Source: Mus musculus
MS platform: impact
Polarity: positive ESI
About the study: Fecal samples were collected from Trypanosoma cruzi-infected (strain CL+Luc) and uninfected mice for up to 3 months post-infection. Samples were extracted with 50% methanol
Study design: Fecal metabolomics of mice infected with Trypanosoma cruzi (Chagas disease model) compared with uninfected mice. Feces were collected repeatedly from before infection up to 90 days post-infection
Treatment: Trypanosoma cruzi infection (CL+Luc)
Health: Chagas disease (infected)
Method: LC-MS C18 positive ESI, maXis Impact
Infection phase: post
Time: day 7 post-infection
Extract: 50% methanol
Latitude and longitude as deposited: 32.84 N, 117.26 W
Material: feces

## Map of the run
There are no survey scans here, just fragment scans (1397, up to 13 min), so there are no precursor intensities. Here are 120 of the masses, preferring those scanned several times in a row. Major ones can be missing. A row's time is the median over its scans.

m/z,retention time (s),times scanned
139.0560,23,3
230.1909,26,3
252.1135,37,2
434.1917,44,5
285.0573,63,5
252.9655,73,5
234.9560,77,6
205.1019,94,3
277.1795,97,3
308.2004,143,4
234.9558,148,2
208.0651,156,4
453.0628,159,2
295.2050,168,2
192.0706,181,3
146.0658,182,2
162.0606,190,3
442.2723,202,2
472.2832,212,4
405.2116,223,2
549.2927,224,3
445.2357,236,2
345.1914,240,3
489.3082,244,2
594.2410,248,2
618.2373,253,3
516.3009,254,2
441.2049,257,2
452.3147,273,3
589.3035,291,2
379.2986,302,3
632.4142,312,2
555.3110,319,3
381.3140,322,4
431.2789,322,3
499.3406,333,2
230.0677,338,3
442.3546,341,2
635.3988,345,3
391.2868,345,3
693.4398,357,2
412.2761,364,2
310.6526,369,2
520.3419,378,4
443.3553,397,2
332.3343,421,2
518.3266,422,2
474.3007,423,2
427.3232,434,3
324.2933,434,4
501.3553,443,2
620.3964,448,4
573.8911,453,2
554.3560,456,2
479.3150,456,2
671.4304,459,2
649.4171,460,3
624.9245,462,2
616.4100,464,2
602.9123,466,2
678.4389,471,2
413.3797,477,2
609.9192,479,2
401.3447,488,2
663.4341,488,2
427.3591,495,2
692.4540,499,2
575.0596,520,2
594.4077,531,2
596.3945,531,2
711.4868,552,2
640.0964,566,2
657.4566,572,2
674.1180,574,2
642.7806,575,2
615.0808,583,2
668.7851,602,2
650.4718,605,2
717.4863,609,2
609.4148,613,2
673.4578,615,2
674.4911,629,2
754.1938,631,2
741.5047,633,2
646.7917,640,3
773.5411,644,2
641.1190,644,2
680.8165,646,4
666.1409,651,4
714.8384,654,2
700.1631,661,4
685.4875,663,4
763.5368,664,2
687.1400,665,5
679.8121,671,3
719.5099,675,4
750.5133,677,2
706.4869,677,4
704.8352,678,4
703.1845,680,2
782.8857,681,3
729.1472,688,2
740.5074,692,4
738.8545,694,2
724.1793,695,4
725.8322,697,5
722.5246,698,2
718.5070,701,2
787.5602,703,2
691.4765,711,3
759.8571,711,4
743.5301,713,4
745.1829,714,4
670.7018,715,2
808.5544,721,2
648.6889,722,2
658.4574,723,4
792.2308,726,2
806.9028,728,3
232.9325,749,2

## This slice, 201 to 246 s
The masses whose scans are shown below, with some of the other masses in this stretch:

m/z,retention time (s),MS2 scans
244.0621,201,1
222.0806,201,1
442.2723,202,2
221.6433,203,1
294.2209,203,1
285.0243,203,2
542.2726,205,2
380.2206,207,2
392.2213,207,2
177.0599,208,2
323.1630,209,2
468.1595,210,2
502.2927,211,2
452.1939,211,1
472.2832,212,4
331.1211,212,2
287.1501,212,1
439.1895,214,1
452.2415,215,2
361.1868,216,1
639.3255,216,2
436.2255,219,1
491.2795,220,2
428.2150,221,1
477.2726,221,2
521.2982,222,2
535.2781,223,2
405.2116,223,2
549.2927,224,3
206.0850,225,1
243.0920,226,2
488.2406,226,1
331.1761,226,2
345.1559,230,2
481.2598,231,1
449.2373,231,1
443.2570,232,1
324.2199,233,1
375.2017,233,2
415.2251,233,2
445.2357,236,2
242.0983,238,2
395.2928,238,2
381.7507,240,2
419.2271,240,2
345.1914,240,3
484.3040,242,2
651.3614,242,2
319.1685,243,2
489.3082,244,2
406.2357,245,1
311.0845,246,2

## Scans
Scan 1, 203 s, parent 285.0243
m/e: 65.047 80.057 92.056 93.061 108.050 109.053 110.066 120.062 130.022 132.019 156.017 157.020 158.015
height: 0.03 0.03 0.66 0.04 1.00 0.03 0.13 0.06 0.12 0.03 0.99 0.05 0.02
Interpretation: Ion formula probably C10H10ClN4O2S+. A better scan would help confirm this. Some main peaks are unassigned, so the spectrum may be mixed.

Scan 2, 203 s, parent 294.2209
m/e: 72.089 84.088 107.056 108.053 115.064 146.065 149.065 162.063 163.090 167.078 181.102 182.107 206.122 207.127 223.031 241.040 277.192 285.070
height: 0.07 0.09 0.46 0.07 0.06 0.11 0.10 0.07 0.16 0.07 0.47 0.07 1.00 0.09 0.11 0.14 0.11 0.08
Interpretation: Ion formula probably C16H28N3O2+. Some main peaks are unassigned, so the spectrum may be mixed.

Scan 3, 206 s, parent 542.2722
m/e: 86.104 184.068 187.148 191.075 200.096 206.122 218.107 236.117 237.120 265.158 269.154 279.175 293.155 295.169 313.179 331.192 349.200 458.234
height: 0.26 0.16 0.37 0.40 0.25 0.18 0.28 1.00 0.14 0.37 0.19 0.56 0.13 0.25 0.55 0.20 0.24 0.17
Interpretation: Likely formula C25H39N3O10 ([M+H]+, ion C25H40N3O10+). (p = 0.78).
Annotated peaks: 458.234: C24H32N3O6+ | 331.192: C20H27O4+ | 313.179: C15H25N2O5+ | 293.155: C20H21O2+ | 265.158: C14H21N2O3+ | 187.148: C14H19+
Candidates for C25H39N3O10 [M+H]+, with the chance of each: CC(C)CC(NC(=O)C(NCC(=O)C(O)C(O)C(O)CO)C(C)O)C(=O)NC(Cc1ccccc1)C(=O)O (in silico): 0.11 | CCC(C)C(NC(=O)C(NCC(=O)C(O)C(O)C(O)CO)C(C)O)C(=O)NC(Cc1ccccc1)C(=O)O (in silico): 0.07 | other: 0.82

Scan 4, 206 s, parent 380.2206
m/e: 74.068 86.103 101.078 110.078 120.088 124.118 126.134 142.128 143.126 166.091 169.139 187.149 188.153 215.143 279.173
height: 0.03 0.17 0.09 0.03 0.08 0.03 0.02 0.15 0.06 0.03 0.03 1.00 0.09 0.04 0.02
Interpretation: Likely formula C19H29N3O5 ([M+H]+, ion C19H30N3O5+). (p = 0.92). Likely class: Polypeptides.
Annotated peaks: 187.149: C14H19+
Candidates for C19H29N3O5 [M+H]+, with the chance of each: Thr-Leu-Phe, CC(C)CC(NC(=O)C(N)C(C)O)C(=O)NC(Cc1ccccc1)C(=O)O: 0.12 | Thr-Ile-Phe, CCC(C)C(NC(=O)C(N)C(C)O)C(=O)NC(Cc1ccccc1)C(=O)O: 0.11 | other: 0.77

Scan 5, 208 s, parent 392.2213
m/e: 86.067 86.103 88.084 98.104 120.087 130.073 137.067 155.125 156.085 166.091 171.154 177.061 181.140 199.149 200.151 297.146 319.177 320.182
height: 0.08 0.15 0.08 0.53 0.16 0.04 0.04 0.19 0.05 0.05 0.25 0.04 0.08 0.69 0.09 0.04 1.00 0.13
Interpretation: Ion formula probably C20H30N3O5+. A better scan would help confirm this. (p = 0.69).
Annotated peaks: 297.146: C14H21N2O5+ (loss of C6H9N) | 199.149: C15H19+
Candidates for C20H29N3O5 [M+H]+, with the chance of each: Tyr-Pro-Ile, CCC(C)C(NC(=O)C1CCCN1C(=O)C(N)Cc1ccc(O)cc1)C(=O)O: 0.10 | Tyr-Pro-Leu, CC(C)CC(NC(=O)C1CCCN1C(=O)C(N)Cc1ccc(O)cc1)C(=O)O: 0.04 | Tyr-Ile-Pro, CCC(C)C(NC(=O)C(N)Cc1ccc(O)cc1)C(=O)N1CCCC1C(=O)O: 0.03 | other: 0.83

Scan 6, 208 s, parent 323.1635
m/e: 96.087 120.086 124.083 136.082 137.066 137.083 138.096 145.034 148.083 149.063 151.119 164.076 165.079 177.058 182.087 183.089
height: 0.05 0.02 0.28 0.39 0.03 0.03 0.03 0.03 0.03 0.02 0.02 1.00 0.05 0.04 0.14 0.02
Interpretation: Ion formula probably C16H23N2O5+. Some main peaks are unassigned, so the spectrum may be mixed.

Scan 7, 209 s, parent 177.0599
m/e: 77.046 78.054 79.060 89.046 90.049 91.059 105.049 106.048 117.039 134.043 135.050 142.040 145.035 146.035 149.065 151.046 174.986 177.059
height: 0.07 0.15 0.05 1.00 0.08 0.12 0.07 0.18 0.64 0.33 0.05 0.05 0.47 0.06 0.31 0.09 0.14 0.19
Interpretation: Ion formula probably C7H13O3S+. A better scan would help confirm this. Some main peaks are unassigned, so the spectrum may be mixed.

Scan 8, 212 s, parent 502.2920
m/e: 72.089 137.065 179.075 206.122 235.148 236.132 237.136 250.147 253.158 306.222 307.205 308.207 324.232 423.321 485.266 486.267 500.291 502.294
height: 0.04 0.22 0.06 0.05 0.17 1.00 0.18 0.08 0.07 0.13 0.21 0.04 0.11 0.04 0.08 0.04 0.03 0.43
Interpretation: Ion formula probably C27H40N3O6+. (p = 0.60).
Annotated peaks: 485.266: C27H37N2O6+ (loss of NH3) | 307.205: C17H27N2O3+ | 250.147: C14H20NO3+
Candidates for C27H39N3O6 [M+H]+, with the chance of each: COc1cc(CCC(=O)NCCCN(CCCCN)C(=O)CCc2ccc(O)c(OC)c2)ccc1O (in silico): 0.09 | COc1cc(CCC(=O)NCCCCNCCCNC(=O)CCc2ccc(O)c(OC)c2)ccc1O (in silico): 0.04 | other: 0.87

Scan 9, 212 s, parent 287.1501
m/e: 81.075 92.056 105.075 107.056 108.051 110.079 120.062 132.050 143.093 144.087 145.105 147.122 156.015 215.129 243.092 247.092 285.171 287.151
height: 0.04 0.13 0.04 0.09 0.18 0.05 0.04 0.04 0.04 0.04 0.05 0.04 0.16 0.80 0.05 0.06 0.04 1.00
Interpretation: Likely formula C12H24O6 ([M+Na]+, ion C12H24NaO6+). (p = 0.82). Likely class: Carboxylic acids and derivatives. A better scan would help confirm this.
Annotated peaks: 287.151: C12H24NaO6+ (precursor) | 215.129: C11H19O4+
Candidates for C12H24O6 [M+Na]+, with the chance of each: 3-[2-[2-(2-propoxyethoxy)ethoxy]ethoxy]propanoic acid, CCCOCCOCCOCCOCCC(=O)O: 0.39 | other: 0.61

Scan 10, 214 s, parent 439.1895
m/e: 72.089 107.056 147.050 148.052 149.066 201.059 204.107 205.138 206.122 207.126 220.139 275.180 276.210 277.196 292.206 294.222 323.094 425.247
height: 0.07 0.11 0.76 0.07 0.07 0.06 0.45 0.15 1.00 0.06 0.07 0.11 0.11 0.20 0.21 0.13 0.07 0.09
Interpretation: Ion formula probably C24H27N2O6+. A better scan would help confirm this. Some main peaks are unassigned, so the spectrum may be mixed.

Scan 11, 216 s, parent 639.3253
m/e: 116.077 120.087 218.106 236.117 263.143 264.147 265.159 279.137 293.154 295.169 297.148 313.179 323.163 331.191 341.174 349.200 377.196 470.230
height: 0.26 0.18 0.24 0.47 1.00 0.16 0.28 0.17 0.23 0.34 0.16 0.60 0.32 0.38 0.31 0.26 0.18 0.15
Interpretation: Ion formula probably C30H47N4O11+. (p = 0.64).
Candidates for C30H46N4O11 [M+H]+, with the chance of each: CC(C)CC(NC(=O)C(NCC(=O)C(O)C(O)C(O)CO)C(C)O)C(=O)NC(Cc1ccccc1)C(=O)N1CCCC1C(=O)O (in silico): 0.14 | other: 0.86

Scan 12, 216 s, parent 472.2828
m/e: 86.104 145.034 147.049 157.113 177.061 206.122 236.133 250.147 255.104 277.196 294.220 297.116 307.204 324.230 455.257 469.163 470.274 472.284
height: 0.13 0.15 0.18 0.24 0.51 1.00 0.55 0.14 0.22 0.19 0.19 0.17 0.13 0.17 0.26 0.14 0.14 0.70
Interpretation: Ion formula probably C26H38N3O5+. A better scan would help confirm this.

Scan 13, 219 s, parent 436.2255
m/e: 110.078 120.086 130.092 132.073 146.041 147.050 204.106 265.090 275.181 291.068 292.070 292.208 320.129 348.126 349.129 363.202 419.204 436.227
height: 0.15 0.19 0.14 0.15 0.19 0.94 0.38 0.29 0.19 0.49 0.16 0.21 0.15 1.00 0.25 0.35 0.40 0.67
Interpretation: Ion formula probably C25H30N3O4+. A better scan would help confirm this.

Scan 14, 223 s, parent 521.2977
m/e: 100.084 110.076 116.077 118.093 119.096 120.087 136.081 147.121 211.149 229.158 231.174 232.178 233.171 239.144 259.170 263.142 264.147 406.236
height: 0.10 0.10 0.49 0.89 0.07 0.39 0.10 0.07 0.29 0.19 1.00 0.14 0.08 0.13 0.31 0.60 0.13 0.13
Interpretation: Ion formula probably C26H41N4O7+. (p = 0.51).
Annotated peaks: 406.236: C21H32N3O5+ | 259.170: C17H23O2+ | 239.144: C17H19O+ | 211.149: C16H19+

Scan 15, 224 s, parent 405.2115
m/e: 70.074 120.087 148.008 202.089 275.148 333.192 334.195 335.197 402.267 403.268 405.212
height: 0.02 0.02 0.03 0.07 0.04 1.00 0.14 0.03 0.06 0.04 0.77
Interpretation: Likely formula C17H34O9 ([M+Na]+, ion C17H34NaO9+). (p = 0.82).
Candidates for C17H34O9 [M+Na]+, with the chance of each: CCOCCOCCOCCOCCOCCOCCOCCC(=O)O: 0.24 | other: 0.76

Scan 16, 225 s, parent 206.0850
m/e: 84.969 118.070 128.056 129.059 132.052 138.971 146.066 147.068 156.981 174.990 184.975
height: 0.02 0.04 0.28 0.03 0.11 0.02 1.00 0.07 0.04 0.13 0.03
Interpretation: Ion formula probably C11H12NO3+. Some main peaks are unassigned, so the spectrum may be mixed.

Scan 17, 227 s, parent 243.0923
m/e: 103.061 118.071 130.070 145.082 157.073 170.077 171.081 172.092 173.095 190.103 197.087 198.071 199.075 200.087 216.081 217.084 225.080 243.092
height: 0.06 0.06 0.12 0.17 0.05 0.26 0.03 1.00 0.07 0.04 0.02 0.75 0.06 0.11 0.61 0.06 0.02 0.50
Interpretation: Ion formula probably C17H11N2+. May be an in-source fragment. Some main peaks are unassigned, so the spectrum may be mixed.

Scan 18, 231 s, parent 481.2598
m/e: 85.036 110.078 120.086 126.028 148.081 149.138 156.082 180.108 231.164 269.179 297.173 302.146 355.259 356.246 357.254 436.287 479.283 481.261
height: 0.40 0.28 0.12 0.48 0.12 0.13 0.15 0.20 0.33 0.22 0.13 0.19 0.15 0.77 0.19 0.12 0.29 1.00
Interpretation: Likely formula C21H40N2O8S ([M+H]+, ion C21H41N2O8S+). (p = 0.88). Likely class: Fatty Acyls. A better scan would help confirm this.
Annotated peaks: 481.261: C21H41N2O8S+ (precursor) | 356.246: C19H34NO5+ | 355.259: C19H35N2O4+ | 302.146: C14H24NO4S+ | 180.108: C7H18NO2S+ | 156.082: C11H10N+ | 148.081: C6H14NOS+
Candidates for C21H40N2O8S [M+H]+, with the chance of each: C[N+](C)(C)CC(CC(=O)[O-])OC(=O)CCCCCCCCCCC(=O)NCCS(=O)(=O)O (in silico): 0.18 | other: 0.82

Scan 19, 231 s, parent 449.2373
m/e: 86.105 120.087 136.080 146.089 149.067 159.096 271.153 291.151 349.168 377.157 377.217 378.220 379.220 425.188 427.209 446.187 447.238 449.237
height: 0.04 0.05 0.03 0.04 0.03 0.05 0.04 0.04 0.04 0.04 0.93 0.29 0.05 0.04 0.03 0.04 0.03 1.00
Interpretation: Ion formula probably C26H30FN4O2+. (p = 0.53).
Annotated peaks: 449.237: C26H30FN4O2+ (precursor) | 377.217: C23H26FN4+ (loss of C3H4O2) | 349.168: C20H21N4O2+ | 271.153: C18H20FO+

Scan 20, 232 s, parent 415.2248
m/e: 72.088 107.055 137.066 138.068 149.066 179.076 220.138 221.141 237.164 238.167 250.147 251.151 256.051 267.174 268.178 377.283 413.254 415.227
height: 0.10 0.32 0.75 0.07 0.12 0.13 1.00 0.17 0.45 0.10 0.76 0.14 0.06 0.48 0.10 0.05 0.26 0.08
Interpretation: Ion formula probably C23H31N2O5+. A better scan would help confirm this. Some main peaks are unassigned, so the spectrum may be mixed.

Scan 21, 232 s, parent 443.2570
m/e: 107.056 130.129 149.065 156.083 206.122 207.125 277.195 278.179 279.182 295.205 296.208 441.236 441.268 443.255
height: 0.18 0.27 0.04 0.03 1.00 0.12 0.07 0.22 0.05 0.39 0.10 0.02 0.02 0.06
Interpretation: Ion formula probably C25H35N2O5+. A better scan would help confirm this. Some main peaks are unassigned, so the spectrum may be mixed.

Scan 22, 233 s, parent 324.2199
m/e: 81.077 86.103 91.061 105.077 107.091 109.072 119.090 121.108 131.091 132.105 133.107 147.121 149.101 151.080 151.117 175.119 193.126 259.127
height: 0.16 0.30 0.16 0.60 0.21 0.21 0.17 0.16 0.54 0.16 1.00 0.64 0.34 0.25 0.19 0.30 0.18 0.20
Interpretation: Ion formula probably C18H30NO4+. Some main peaks are unassigned, so the spectrum may be mixed.

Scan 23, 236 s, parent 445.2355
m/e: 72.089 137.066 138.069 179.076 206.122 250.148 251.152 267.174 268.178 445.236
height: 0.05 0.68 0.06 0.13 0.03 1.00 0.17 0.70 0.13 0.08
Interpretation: [M+H]+ of C24H32N2O6; best candidate, uncertain: JBIR-94, COc1cc(CCC(=O)NCCCCNC(=O)CCc2ccc(O)c(OC)c2)ccc1O. (p = 0.68). Likely class: Phenols.
Candidates for C24H32N2O6 [M+H]+, with the chance of each: JBIR-94, COc1cc(CCC(=O)NCCCCNC(=O)CCc2ccc(O)c(OC)c2)ccc1O: 0.68 | other: 0.32

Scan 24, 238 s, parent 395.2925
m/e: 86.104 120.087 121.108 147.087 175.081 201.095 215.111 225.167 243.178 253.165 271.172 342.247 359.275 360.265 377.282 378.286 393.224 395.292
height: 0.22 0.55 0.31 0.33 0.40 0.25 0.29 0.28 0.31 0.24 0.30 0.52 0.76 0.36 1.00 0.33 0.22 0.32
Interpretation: Likely formula C22H38N2O4 ([M+H]+, ion C22H39N2O4+). Some main peaks are unassigned, so the spectrum may be mixed.

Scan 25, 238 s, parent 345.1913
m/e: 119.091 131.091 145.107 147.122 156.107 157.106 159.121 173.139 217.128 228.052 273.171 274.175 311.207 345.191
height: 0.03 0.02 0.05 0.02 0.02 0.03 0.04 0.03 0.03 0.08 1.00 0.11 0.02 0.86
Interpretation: Ion formula probably C21H29O2S+. A better scan would help confirm this. (p = 0.70).
Annotated peaks: 345.191: C21H29O2S+ (precursor) | 273.171: C18H25S+ (loss of C3H4O2) | 145.107: C8H17S+
Candidates for C21H28O2S [M+H]+, with the chance of each: CC(=O)C1CCC2C3CC4SCC5(CCC(=O)C=C45)C3CCC12C: 0.25 | CC(=O)C1CCC2C3CC4=C5CC(=O)CCC5(CS4)C3CCC12C: 0.05 | other: 0.70

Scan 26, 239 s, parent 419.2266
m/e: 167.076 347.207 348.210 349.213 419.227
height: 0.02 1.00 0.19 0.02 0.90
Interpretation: Likely formula C18H36O9 ([M+Na]+, ion C18H36NaO9+). (p = 0.90). Likely class: Carboxylic acids and derivatives.
Candidates for C18H36O9 [M+Na]+, with the chance of each: CCCOCCOCCOCCOCCOCCOCCOCCC(=O)O: 0.06 | O=C(O)CCOCCCOCCCOCCCOCCCOCC(O)CO (in silico): 0.04 | CC(C)OCCOCCOCCOCCOCCOCCOCCC(=O)O: 0.04 | COCCOCCOCCOCCOCCCOCCCOCCC(=O)O (in silico): 0.03 | other: 0.83

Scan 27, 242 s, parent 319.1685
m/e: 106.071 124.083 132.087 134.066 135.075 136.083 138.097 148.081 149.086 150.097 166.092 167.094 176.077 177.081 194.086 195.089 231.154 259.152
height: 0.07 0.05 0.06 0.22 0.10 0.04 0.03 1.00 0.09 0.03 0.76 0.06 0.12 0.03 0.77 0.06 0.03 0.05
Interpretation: Ion formula C17H23N2O4+; adduct and structure open. A better scan would help confirm this. Some main peaks are unassigned, so the spectrum may be mixed.

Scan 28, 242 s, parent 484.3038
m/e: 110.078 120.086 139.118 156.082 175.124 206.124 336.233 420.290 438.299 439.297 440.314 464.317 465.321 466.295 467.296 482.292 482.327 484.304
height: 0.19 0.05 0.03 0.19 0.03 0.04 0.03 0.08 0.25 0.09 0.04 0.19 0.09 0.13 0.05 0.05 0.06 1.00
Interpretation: Neutral losses: H2O to 466.295, CO2 to 440.314, CH2O2 to 438.299, CH2O2 + H2O to 420.290. Low-mass fragments fit 156.082 C11H10N+.

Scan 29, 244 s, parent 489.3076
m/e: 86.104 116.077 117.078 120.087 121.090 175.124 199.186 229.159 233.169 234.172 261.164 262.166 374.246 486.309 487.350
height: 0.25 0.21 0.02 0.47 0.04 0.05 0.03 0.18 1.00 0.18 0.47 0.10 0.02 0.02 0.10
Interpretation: Likely formula C26H40N4O5 ([M+H]+, ion C26H41N4O5+). Some main peaks are unassigned, so the spectrum may be mixed.

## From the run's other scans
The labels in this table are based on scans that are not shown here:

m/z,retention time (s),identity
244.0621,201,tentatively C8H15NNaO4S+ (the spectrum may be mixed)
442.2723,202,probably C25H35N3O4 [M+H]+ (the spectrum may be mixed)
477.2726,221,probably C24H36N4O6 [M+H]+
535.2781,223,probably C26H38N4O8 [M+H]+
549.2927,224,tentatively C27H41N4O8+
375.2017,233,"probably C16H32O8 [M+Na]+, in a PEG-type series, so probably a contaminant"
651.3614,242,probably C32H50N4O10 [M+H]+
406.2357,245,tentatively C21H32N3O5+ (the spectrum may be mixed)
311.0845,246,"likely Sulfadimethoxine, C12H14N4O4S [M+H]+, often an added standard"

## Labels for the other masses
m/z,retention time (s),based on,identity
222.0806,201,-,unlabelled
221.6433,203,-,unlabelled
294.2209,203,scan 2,tentatively C16H28N3O2+ (the spectrum may be mixed)
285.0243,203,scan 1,tentatively C10H10ClN4O2S+ (the spectrum may be mixed)
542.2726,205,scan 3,probably C25H39N3O10 [M+H]+
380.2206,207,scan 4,probably C19H29N3O5 [M+H]+
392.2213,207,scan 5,tentatively C20H30N3O5+
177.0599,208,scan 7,tentatively C7H13O3S+ (the spectrum may be mixed)
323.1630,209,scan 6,tentatively C16H23N2O5+ (the spectrum may be mixed)
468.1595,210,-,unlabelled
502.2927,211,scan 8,tentatively C27H40N3O6+
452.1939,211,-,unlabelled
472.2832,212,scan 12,tentatively C26H38N3O5+
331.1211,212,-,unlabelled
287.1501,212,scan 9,"probably C12H24O6 [M+Na]+, in a PEG-type series, so probably a contaminant"
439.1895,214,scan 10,tentatively C24H27N2O6+ (the spectrum may be mixed)
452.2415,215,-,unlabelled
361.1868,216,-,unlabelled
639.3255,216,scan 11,tentatively C30H47N4O11+
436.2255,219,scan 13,tentatively C25H30N3O4+
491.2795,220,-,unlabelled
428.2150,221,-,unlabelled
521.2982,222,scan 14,tentatively C26H41N4O7+
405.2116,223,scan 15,probably C17H34O9 [M+Na]+
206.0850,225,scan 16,tentatively C11H12NO3+ (the spectrum may be mixed)
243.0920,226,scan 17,tentatively C17H11N2+ (the spectrum may be mixed)
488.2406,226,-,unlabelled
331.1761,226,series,"probably a PEG-type polymer or detergent, in a series 44.026 Da apart in neutral mass"
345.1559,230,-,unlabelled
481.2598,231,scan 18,probably C21H40N2O8S [M+H]+
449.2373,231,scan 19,tentatively C26H30FN4O2+
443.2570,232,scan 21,tentatively C25H35N2O5+ (the spectrum may be mixed)
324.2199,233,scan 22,tentatively C18H30NO4+ (the spectrum may be mixed)
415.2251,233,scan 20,tentatively C23H31N2O5+ (the spectrum may be mixed)
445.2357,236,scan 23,"tentatively JBIR-94, C24H32N2O6 [M+H]+"
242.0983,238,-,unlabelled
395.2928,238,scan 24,probably C22H38N2O4 [M+H]+ (the spectrum may be mixed)
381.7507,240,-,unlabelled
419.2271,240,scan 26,"probably C18H36O9 [M+Na]+, in a PEG-type series, so probably a contaminant"
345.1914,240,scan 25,"tentatively C21H29O2S+, in a PEG-type series, so probably a contaminant"
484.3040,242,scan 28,unlabelled
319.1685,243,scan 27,probably C17H23N2O4+ (the spectrum may be mixed)
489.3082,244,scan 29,probably C26H40N4O5 [M+H]+ (the spectrum may be mixed)